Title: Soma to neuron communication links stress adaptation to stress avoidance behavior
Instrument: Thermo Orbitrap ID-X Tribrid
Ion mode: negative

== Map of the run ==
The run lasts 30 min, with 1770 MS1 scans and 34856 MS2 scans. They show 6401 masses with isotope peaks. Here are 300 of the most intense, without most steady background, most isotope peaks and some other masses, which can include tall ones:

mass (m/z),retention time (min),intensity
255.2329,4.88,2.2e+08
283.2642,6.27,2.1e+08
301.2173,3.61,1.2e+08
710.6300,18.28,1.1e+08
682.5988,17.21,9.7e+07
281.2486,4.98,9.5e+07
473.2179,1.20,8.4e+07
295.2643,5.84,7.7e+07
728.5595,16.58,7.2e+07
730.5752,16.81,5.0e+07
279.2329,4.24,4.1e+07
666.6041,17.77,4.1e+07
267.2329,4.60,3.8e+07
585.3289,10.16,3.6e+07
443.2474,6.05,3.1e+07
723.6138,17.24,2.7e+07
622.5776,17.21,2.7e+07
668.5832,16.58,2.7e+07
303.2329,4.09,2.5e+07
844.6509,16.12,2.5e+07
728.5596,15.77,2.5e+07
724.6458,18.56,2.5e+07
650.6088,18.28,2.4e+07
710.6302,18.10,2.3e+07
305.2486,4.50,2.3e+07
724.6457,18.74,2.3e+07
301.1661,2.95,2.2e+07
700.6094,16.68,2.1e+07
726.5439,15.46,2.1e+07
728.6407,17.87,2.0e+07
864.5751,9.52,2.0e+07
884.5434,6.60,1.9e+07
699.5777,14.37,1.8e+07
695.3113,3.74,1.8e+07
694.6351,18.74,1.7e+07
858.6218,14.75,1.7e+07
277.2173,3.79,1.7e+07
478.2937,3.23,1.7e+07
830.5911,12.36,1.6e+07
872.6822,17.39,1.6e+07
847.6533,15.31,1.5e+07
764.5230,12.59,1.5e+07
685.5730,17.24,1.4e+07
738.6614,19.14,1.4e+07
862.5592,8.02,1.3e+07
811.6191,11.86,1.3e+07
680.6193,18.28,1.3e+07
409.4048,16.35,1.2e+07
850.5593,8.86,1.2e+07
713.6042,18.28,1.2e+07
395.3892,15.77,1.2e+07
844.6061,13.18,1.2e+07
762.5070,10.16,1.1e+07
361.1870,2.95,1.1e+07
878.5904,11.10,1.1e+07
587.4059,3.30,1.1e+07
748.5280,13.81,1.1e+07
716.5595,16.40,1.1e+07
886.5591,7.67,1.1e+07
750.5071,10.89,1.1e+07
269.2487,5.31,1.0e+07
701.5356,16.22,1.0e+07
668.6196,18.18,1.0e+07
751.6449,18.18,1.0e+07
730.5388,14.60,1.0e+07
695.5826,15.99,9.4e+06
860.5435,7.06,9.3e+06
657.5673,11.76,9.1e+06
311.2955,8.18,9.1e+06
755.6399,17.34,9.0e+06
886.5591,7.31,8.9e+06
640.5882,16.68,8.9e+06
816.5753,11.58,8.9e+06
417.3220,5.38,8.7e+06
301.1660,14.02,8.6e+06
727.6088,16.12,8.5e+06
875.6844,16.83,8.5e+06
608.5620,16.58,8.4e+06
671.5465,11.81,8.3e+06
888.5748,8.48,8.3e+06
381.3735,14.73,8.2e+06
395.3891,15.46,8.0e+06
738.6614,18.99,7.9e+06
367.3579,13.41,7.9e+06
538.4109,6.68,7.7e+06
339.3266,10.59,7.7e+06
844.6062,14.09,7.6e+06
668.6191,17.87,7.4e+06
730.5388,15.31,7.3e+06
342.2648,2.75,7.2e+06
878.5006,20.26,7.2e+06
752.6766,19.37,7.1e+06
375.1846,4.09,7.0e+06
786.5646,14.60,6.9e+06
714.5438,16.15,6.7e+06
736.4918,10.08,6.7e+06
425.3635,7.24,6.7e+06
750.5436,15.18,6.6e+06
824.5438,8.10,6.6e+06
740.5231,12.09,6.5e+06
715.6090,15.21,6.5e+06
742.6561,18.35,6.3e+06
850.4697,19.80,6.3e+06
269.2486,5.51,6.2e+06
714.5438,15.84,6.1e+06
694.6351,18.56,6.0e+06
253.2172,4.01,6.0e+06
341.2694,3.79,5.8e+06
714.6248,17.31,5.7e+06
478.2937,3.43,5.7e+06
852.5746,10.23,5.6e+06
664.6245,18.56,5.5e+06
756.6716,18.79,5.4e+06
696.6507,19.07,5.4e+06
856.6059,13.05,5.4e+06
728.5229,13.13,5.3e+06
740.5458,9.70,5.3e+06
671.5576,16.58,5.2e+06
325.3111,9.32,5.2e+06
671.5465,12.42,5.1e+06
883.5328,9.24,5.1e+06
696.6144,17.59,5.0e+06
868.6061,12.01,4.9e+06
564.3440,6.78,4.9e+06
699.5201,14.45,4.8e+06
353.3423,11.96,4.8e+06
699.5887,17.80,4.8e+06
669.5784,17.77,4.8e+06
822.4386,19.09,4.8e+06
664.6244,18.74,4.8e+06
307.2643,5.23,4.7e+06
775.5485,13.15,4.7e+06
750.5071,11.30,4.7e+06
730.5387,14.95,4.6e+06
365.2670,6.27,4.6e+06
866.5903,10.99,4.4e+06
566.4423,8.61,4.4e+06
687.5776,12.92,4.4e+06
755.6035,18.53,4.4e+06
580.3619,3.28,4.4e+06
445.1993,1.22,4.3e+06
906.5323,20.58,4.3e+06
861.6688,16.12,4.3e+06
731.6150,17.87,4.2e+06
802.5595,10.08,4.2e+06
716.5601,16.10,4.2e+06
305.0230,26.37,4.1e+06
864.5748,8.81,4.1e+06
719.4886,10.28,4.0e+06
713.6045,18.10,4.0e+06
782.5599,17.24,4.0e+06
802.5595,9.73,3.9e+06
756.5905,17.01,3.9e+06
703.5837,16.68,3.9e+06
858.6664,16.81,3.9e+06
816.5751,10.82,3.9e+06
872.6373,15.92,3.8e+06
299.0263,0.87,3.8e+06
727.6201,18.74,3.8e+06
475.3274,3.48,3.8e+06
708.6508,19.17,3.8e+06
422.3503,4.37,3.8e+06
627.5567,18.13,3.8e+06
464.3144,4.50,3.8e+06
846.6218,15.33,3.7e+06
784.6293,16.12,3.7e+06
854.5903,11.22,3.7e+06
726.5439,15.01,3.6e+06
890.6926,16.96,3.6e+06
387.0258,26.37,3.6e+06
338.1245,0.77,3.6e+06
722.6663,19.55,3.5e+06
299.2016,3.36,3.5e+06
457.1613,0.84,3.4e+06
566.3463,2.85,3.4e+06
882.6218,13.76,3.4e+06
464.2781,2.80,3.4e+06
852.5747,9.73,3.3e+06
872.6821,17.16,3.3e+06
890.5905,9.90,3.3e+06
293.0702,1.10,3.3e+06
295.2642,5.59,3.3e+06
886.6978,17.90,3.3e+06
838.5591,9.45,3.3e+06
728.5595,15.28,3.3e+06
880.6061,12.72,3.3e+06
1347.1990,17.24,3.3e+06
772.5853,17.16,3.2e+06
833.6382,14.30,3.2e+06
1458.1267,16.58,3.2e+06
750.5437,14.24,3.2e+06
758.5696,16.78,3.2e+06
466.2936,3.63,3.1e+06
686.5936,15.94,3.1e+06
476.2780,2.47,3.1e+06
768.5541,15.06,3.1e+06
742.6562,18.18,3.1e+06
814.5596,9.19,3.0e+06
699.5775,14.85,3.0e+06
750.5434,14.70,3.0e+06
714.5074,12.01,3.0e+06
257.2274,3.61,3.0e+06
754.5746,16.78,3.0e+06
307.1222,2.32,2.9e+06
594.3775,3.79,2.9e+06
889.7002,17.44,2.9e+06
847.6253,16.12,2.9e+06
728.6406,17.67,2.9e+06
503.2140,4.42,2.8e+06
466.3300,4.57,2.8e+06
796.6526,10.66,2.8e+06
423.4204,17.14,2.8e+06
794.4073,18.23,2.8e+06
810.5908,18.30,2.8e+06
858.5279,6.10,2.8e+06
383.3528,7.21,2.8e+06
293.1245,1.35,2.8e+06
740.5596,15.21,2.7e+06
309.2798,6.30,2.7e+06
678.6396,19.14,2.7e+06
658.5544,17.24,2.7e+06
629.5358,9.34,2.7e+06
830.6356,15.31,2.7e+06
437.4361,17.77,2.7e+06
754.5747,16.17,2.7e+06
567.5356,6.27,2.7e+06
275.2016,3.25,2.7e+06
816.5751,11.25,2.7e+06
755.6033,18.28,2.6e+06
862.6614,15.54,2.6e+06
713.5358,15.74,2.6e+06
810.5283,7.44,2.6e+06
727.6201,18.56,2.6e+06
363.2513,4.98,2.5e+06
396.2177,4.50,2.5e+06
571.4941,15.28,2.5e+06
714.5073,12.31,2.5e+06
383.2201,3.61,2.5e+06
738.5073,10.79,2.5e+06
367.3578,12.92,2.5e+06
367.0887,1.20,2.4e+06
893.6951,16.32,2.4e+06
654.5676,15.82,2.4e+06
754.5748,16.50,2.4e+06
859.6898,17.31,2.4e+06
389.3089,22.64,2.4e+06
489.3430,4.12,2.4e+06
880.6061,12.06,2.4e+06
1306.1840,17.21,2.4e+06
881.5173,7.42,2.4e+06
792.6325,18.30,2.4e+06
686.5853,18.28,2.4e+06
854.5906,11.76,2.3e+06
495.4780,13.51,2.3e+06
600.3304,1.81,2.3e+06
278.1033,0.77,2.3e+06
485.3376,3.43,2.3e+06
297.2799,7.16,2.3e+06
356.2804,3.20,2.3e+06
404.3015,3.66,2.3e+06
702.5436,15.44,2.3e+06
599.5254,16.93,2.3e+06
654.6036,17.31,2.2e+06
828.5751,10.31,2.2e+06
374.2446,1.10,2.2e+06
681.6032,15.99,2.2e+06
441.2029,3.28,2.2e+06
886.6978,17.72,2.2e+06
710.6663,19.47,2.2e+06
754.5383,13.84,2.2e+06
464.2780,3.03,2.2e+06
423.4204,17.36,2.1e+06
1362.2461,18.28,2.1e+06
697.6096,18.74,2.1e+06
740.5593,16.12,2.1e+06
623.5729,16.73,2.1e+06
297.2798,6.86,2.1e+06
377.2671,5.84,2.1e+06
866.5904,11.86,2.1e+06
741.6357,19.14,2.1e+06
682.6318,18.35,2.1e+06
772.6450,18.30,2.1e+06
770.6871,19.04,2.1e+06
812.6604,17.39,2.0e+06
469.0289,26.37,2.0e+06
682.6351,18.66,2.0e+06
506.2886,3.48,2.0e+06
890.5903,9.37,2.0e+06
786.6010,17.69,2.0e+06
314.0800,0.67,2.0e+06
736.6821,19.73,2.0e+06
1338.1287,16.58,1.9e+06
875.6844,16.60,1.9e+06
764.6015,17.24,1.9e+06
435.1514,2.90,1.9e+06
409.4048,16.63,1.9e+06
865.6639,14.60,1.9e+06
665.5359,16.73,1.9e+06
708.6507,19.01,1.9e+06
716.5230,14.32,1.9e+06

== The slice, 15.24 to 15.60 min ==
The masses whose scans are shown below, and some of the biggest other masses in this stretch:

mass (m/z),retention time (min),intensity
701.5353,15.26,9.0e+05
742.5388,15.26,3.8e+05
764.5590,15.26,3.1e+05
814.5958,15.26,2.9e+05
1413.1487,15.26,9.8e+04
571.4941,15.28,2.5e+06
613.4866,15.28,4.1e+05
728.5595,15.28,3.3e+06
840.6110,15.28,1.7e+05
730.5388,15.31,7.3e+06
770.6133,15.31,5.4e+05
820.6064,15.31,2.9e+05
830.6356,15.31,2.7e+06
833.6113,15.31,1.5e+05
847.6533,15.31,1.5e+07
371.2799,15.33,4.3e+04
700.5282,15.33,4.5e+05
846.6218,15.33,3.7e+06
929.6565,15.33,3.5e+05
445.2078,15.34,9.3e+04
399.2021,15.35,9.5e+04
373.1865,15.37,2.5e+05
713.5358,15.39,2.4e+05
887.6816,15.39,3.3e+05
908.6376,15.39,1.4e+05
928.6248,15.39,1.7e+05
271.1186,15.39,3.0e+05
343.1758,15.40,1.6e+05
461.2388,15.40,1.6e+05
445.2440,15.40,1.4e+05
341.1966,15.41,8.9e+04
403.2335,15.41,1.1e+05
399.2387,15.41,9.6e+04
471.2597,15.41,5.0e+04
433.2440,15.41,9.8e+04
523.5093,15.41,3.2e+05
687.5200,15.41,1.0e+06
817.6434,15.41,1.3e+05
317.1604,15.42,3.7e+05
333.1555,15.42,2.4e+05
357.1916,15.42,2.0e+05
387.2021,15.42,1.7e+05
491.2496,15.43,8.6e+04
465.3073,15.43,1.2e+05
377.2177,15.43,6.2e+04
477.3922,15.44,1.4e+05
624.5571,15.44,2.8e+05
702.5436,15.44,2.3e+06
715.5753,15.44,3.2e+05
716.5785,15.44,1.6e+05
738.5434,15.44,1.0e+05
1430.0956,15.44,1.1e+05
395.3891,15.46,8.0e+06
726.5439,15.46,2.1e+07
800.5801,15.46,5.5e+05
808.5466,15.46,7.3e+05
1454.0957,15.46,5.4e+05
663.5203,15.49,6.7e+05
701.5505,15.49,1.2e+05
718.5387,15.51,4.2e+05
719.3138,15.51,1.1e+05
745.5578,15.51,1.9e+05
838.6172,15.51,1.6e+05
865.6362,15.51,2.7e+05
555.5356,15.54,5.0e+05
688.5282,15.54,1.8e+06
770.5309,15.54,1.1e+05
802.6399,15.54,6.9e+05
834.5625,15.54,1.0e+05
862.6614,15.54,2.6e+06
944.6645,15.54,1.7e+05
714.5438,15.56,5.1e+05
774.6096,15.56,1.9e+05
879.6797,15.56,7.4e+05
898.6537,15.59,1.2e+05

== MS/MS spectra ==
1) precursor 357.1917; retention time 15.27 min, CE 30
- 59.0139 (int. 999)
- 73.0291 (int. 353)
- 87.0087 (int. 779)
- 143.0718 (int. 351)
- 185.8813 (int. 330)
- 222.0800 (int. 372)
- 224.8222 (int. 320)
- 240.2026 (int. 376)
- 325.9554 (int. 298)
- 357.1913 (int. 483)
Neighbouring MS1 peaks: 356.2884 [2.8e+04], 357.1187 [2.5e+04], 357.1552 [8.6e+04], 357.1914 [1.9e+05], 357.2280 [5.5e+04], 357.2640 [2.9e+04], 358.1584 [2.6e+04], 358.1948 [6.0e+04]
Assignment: Composition C18H29O7-; not identified further. A better scan would help confirm this. The spectrum may be mixed.
Assigned peaks:
- 357.1913 precursor
- 143.0718 C7H11O3-
- 87.0087 C3H3O3-
- 73.0291 C3H5O2-
- 59.0139 C2H3O2-

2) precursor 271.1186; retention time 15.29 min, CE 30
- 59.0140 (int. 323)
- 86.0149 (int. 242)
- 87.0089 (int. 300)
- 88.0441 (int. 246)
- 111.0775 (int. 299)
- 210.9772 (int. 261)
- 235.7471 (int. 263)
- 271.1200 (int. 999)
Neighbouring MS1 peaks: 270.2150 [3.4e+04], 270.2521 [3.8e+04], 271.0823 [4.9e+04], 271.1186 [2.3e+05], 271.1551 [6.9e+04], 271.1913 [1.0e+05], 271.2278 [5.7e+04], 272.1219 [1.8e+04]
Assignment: Composition C13H19O6-; not identified further. A better scan would help confirm this. The spectrum may be mixed.

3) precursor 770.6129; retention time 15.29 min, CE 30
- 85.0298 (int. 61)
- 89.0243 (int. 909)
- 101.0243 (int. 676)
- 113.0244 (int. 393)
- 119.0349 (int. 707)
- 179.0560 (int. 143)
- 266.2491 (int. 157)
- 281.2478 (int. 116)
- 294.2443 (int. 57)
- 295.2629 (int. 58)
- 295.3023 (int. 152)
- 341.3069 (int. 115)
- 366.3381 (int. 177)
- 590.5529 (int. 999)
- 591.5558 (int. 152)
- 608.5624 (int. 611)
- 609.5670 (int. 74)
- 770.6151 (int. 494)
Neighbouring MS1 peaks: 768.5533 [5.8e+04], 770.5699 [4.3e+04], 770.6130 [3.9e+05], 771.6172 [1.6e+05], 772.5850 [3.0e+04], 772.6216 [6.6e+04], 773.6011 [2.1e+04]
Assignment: C44H84NO9-; most likely C44H85NO9 as [M-H]-. No structure assigned.
Assigned peaks:
- 770.6151 precursor
- 608.5624 C38H74NO4-
- 590.5529 C38H72NO3-
- 366.3381 C23H44NO2-
- 341.3069 C21H41O3-
- 294.2443 C18H32NO2-
- 281.2478 C18H33O2-
- 266.2491 C17H32NO-
- 179.0560 C6H11O6-
- 119.0349 C4H7O4-
- 113.0244 C5H5O3-
- 101.0243 C4H5O3-
- 89.0243 C3H5O3-
- 85.0298 C4H5O2-

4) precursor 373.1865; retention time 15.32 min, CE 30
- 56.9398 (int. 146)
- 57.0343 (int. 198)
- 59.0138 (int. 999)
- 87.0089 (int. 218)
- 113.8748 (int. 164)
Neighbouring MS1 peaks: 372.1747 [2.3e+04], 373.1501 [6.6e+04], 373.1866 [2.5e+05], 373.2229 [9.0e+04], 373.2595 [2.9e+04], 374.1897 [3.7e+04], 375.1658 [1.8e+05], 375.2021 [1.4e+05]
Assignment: Composition C18H29O8-; not identified further.
Assigned peaks:
- 87.0089 C3H3O3-
- 59.0138 C2H3O2-
- 57.0343 C3H5O-

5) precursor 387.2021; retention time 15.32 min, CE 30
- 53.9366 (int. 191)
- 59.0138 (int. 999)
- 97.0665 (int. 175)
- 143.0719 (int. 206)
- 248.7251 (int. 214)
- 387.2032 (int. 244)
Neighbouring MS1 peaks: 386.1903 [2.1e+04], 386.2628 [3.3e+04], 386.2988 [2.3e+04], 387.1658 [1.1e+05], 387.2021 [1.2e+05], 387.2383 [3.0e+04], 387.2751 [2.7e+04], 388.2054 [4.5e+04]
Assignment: Composition C19H31O8-; not identified further.
Assigned peaks:
- 387.2032 precursor
- 143.0719 C7H11O3-
- 97.0665 C6H9O-
- 59.0138 C2H3O2-

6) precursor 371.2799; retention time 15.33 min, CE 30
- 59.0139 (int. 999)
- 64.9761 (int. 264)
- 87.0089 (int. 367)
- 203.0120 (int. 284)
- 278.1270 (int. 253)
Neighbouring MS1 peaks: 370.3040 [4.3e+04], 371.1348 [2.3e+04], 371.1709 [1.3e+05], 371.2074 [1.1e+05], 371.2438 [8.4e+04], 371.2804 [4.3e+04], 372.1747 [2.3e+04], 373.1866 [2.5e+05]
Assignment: Composition C21H39O5-; not identified further.
Assigned peaks:
- 87.0089 C3H3O3-
- 59.0139 C2H3O2-

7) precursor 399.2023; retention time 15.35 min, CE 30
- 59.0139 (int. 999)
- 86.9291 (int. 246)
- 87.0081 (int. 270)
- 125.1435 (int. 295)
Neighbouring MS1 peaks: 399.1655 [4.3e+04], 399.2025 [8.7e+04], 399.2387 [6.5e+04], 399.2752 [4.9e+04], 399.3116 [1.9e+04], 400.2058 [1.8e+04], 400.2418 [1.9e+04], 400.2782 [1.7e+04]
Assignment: Composition C20H31O8-; not identified further.
Assigned peaks:
- 87.0081 C3H3O3-
- 59.0139 C2H3O2-

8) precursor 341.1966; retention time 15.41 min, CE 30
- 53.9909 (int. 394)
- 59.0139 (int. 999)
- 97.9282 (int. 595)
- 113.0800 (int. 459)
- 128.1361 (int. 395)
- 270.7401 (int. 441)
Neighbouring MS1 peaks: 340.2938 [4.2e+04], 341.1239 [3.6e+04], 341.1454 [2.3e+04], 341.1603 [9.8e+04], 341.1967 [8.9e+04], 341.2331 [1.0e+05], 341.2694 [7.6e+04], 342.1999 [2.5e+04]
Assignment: Tentative composition C18H29O6-. The spectrum may be mixed.

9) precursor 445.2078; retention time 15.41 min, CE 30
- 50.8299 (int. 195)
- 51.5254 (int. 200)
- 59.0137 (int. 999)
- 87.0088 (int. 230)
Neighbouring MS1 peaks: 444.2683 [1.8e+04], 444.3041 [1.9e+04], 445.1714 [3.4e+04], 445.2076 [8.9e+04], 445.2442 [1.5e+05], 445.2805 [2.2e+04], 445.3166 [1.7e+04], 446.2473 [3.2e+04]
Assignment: Composition C21H33O10-; not identified further. This ion alone may not settle the call. The spectrum may be mixed.
Assigned peaks:
- 87.0088 C3H3O3-
- 59.0137 C2H3O2-

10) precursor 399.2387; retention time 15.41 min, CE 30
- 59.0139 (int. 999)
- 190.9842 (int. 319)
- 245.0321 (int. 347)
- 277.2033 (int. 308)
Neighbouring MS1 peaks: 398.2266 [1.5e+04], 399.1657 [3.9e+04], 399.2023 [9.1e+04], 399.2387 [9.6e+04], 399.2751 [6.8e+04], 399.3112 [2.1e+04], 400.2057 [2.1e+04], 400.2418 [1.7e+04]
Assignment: Tentative composition C21H35O7-. The spectrum may be mixed.
Assigned peaks:
- 59.0139 C2H3O2-

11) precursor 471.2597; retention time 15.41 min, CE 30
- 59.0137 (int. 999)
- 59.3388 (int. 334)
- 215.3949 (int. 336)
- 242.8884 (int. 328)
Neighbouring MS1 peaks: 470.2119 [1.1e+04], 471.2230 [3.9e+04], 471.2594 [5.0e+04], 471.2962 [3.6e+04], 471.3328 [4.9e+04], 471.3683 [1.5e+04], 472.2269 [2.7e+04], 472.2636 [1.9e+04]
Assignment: Tentative composition C24H39O9-. This ion alone may not settle the call. The spectrum may be mixed.
Assigned peaks:
- 59.0137 C2H3O2-

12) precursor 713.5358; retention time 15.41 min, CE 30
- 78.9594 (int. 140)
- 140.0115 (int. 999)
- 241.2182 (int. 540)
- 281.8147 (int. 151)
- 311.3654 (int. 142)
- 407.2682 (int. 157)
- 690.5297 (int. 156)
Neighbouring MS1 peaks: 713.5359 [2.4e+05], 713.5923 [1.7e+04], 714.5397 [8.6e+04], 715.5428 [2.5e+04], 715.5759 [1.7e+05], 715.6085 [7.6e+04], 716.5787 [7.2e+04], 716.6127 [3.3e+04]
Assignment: Tentative composition C44H73O7-. A better scan would help confirm this.
Assigned peaks:
- 241.2182 C15H29O2-
- 140.0115 C6H4O4-•

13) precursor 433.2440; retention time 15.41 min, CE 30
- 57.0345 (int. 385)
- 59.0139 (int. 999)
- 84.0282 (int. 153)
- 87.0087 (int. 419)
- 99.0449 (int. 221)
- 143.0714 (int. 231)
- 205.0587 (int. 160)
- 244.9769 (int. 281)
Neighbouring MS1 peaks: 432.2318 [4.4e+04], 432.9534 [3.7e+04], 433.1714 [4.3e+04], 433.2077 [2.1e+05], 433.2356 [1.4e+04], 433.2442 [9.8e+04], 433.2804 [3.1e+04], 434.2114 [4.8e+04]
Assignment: Tentative composition C21H37O9-. The spectrum may be mixed.
Assigned peaks:
- 143.0714 C7H11O3-
- 99.0449 C5H7O2-
- 87.0087 C3H3O3-
- 59.0139 C2H3O2-
- 57.0345 C3H5O-

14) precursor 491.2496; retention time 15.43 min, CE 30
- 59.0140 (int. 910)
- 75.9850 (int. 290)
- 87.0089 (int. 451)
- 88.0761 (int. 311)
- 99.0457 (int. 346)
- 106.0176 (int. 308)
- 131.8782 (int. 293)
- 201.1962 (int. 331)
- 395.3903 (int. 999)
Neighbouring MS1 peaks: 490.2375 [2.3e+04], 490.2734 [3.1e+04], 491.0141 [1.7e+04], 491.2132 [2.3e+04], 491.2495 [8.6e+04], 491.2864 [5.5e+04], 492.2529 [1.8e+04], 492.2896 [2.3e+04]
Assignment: Tentative composition C23H39O11-. This ion alone may not settle the call. Some main peaks are unassigned, so the spectrum may be mixed. The spectrum may be mixed.

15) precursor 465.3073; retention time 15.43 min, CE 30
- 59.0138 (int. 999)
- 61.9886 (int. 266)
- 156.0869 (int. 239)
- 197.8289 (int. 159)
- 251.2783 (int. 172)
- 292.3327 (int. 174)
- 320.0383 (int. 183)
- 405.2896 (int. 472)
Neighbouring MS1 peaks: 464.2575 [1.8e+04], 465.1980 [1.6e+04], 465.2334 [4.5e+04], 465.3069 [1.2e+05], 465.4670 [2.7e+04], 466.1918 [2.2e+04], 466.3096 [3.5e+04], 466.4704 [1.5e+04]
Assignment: Formula candidates: C24H41N4O5-, score 0.14. The spectrum may be mixed.

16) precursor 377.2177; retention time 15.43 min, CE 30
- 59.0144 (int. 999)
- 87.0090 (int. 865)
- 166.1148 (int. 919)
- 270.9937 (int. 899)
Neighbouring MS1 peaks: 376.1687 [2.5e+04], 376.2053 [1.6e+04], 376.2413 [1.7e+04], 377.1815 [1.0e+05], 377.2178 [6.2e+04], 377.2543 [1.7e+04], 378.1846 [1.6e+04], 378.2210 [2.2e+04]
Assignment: Tentative composition C18H33O8-. The spectrum may be mixed.
Assigned peaks:
- 87.0090 C3H3O3-
- 59.0144 C2H3O2-

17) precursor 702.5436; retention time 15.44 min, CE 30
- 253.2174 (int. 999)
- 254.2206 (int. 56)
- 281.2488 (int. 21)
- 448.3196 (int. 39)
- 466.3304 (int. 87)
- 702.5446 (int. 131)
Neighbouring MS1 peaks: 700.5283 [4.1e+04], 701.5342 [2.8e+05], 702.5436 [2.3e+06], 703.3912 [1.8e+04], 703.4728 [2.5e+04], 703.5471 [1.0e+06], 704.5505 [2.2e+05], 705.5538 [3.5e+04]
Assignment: C39H77NO7P-; most likely C39H78NO7P as [M-H]-. No structure assigned.
Assigned peaks:
- 702.5446 precursor
- 466.3304 C23H49NO6P-
- 253.2174 C16H29O2-

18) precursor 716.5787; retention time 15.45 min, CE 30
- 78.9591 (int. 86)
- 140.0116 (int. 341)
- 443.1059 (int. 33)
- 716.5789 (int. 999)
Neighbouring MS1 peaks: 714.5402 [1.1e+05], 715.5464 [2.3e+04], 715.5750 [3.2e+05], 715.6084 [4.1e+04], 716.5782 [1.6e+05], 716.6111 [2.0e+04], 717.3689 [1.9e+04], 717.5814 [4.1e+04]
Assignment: Tentatively the lipid PE-Cer 38:1;O2 (C40H81N2O6P, [M-H]-). What was isolated is the M+1 isotope of that ion.

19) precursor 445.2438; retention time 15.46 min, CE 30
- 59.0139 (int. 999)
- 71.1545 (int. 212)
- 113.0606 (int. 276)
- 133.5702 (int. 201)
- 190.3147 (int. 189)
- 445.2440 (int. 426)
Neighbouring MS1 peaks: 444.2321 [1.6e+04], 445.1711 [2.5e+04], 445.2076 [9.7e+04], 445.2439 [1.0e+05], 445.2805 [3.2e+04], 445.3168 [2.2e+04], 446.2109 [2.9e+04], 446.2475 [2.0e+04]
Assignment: Tentative composition C22H37O9-. The spectrum may be mixed.
Assigned peaks:
- 445.2440 precursor
- 113.0606 C6H9O2-
- 59.0139 C2H3O2-

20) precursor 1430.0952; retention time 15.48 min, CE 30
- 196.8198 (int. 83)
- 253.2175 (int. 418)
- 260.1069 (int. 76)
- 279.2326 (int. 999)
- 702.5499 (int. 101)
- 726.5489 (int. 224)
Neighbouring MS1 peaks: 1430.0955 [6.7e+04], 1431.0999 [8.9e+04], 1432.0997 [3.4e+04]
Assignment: Tentative composition C80H155N2O14P2-.
Assigned peaks:
- 279.2326 C18H31O2-
- 253.2175 C16H29O2-

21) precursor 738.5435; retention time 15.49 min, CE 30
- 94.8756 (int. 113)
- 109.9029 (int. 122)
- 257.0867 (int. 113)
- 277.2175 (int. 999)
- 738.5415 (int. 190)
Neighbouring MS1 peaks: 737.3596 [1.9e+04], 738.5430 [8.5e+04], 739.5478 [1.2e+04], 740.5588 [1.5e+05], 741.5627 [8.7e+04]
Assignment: Probably PC O-34:4, C42H78NO7P, as [M-H]-.
Assigned peaks:
- 738.5415 precursor
- 277.2175 C18H29O2-

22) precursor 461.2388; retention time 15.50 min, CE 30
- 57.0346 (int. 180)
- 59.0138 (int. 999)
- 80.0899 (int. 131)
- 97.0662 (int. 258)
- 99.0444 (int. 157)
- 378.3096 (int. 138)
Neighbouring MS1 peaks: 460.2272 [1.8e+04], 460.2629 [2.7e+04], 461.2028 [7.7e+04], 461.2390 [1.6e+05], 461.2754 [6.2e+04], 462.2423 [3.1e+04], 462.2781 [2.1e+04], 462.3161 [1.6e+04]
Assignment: Composition C22H37O10-; not identified further.
Assigned peaks:
- 99.0444 C5H7O2-
- 97.0662 C6H9O-
- 59.0138 C2H3O2-
- 57.0346 C3H5O-

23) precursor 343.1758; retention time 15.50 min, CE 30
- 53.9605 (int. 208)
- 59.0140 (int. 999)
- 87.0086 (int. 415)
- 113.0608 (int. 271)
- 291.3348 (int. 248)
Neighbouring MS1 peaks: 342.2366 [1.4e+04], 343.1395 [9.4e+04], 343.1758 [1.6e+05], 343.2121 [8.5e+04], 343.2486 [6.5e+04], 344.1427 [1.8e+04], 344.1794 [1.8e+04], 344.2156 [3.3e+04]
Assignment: Composition C17H27O7-; not identified further.
Assigned peaks:
- 113.0608 C6H9O2-
- 87.0086 C3H3O3-
- 59.0140 C2H3O2-

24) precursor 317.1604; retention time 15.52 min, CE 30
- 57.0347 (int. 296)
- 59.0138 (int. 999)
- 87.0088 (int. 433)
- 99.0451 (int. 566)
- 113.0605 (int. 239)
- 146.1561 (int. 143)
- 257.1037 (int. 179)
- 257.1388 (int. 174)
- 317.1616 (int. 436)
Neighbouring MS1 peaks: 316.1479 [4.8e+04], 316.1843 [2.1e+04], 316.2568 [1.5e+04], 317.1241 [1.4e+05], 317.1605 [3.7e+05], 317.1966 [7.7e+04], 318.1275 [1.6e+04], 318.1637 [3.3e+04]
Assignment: Composition C15H25O7-; not identified further.
Assigned peaks:
- 317.1616 precursor
- 257.1388 C13H21O5- (C2H4O2 lost)
- 257.1037 C12H17O6- (C3H8O lost)
- 113.0605 C6H9O2-
- 99.0451 C5H7O2-
- 87.0088 C3H3O3-
- 59.0138 C2H3O2-
- 57.0347 C3H5O-

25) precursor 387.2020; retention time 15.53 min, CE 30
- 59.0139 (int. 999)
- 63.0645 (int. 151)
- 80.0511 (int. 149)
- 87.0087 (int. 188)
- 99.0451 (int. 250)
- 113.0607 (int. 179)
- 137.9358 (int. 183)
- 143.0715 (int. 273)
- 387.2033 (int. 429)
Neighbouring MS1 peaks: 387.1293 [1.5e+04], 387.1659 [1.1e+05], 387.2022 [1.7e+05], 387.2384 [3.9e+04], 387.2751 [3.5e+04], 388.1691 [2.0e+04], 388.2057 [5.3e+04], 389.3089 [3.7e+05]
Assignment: Composition C19H31O8-; not identified further.
Assigned peaks:
- 387.2033 precursor
- 143.0715 C7H11O3-
- 113.0607 C6H9O2-
- 99.0451 C5H7O2-
- 87.0087 C3H3O3-
- 59.0139 C2H3O2-

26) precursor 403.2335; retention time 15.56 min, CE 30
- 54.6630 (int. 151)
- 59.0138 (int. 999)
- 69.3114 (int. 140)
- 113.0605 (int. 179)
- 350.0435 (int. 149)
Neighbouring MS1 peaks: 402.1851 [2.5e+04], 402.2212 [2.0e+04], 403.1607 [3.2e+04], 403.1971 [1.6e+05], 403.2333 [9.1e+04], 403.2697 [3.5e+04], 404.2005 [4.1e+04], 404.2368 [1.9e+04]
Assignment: Composition C20H35O8-; not identified further. The spectrum may be mixed.
Assigned peaks:
- 113.0605 C6H9O2-
- 59.0138 C2H3O2-

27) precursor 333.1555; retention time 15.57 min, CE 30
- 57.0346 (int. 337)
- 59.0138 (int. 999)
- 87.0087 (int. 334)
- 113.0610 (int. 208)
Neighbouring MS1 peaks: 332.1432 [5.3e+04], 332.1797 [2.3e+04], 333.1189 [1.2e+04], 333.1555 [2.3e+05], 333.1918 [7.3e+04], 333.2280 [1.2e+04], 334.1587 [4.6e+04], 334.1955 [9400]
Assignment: Tentative composition C15H25O8-.
Assigned peaks:
- 113.0610 C6H9O2-
- 87.0087 C3H3O3-
- 59.0138 C2H3O2-
- 57.0346 C3H5O-

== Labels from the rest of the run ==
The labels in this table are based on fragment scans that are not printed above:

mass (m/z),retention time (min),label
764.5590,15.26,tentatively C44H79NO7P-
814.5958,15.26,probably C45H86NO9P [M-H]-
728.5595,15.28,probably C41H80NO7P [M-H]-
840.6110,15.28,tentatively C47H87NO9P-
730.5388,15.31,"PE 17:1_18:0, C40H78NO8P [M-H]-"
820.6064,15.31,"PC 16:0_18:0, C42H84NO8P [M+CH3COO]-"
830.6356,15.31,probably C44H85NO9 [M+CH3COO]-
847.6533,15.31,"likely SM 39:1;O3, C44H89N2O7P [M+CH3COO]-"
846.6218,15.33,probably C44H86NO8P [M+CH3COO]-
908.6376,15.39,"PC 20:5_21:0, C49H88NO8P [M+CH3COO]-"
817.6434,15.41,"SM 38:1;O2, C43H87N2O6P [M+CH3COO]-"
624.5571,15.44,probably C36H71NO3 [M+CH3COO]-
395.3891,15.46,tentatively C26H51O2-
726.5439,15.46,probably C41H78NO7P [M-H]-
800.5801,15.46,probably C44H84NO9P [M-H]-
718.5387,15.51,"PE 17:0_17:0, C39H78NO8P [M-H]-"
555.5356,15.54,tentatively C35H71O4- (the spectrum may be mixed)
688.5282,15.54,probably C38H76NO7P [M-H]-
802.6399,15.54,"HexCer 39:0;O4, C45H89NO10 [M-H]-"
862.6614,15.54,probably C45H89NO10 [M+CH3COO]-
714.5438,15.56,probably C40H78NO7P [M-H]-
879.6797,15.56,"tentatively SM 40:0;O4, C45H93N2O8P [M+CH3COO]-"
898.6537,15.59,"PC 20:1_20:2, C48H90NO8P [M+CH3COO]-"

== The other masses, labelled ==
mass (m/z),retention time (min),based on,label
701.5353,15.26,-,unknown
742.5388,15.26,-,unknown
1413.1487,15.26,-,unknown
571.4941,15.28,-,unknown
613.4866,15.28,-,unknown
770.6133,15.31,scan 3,probably C44H85NO9 [M-H]-
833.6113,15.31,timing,probably [M+NO3]- of the molecule that gives 770.6133 (C44H85NO9)
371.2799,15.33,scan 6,C21H39O5-
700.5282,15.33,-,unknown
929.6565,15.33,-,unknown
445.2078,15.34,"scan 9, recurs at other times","probably C21H33O10- (the spectrum may be mixed) (perhaps background, or a peak's tail)"
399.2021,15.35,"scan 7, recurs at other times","C20H31O8- (perhaps background, or a peak's tail)"
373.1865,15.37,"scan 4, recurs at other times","C18H29O8- (perhaps background, or a peak's tail)"
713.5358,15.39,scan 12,tentatively C44H73O7-
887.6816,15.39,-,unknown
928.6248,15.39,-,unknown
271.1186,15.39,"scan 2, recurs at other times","probably C13H19O6- (the spectrum may be mixed) (perhaps background, or a peak's tail)"
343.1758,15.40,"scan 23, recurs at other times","C17H27O7- (perhaps background, or a peak's tail)"
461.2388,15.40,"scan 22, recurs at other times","C22H37O10- (perhaps background, or a peak's tail)"
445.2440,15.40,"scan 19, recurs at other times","tentatively C22H37O9- (the spectrum may be mixed) (perhaps background, or a peak's tail)"
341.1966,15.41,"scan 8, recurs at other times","tentatively C18H29O6- (the spectrum may be mixed) (perhaps background, or a peak's tail)"
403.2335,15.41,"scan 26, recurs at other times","C20H35O8- (the spectrum may be mixed) (perhaps background, or a peak's tail)"
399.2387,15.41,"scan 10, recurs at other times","tentatively C21H35O7- (the spectrum may be mixed) (perhaps background, or a peak's tail)"
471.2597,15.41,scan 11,tentatively C24H39O9- (the spectrum may be mixed)
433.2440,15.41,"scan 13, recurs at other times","tentatively C21H37O9- (the spectrum may be mixed) (perhaps background, or a peak's tail)"
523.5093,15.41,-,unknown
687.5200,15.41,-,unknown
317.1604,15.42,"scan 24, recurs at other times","C15H25O7- (perhaps background, or a peak's tail)"
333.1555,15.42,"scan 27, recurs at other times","tentatively C15H25O8- (perhaps background, or a peak's tail)"
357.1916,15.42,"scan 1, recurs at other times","probably C18H29O7- (the spectrum may be mixed) (perhaps background, or a peak's tail)"
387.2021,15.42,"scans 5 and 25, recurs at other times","C19H31O8- (perhaps background, or a peak's tail)"
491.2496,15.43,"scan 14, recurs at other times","tentatively C23H39O11- (the spectrum may be mixed) (perhaps background, or a peak's tail)"
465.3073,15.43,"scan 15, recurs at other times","unknown (perhaps background, or a peak's tail)"
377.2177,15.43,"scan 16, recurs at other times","tentatively C18H33O8- (the spectrum may be mixed) (perhaps background, or a peak's tail)"
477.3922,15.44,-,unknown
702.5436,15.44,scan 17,probably C39H78NO7P [M-H]-
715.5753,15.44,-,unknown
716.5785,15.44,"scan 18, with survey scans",probably an isotope peak of 715.5753
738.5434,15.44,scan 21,"likely PC O-34:4, C42H78NO7P [M-H]-"
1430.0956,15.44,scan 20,tentatively C80H155N2O14P2-
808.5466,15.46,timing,probably [M-H+CH3COONa]- of the molecule that gives 726.5439 (C41H78NO7P)
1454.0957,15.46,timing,probably [2M-H]- of the molecule that gives 726.5439 (C41H78NO7P)
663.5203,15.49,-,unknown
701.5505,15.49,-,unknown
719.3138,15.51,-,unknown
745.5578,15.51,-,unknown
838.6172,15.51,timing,probably [M+Cl]- of the molecule that gives 802.6399 (HexCer 39:0;O4)
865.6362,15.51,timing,probably [M+NO3]- of the molecule that gives 802.6399 (HexCer 39:0;O4)
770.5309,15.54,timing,probably [M-H+CH3COONa]- of the molecule that gives 688.5282 (C38H76NO7P)
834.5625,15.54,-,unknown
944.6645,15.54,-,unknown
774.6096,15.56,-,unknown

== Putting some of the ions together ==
- At 15.31 min, 2 masses probably come from one molecule, C44H85NO9: 770.6133 [M-H]- and 833.6113 [M+NO3]-.
- At 15.46 min, 3 masses probably come from one molecule, C41H78NO7P: 726.5439 [M-H]-, 808.5466 [M-H+CH3COONa]- and 1454.0957 [2M-H]-.
- At 15.54 min, 3 masses probably come from one molecule, HexCer 39:0;O4 (C45H89NO10): 802.6399 [M-H]-, 838.6172 [M+Cl]- and 865.6362 [M+NO3]-.
- At 15.54 min, 2 masses probably come from one molecule, C38H76NO7P: 688.5282 [M-H]- and 770.5309 [M-H+CH3COONa]-.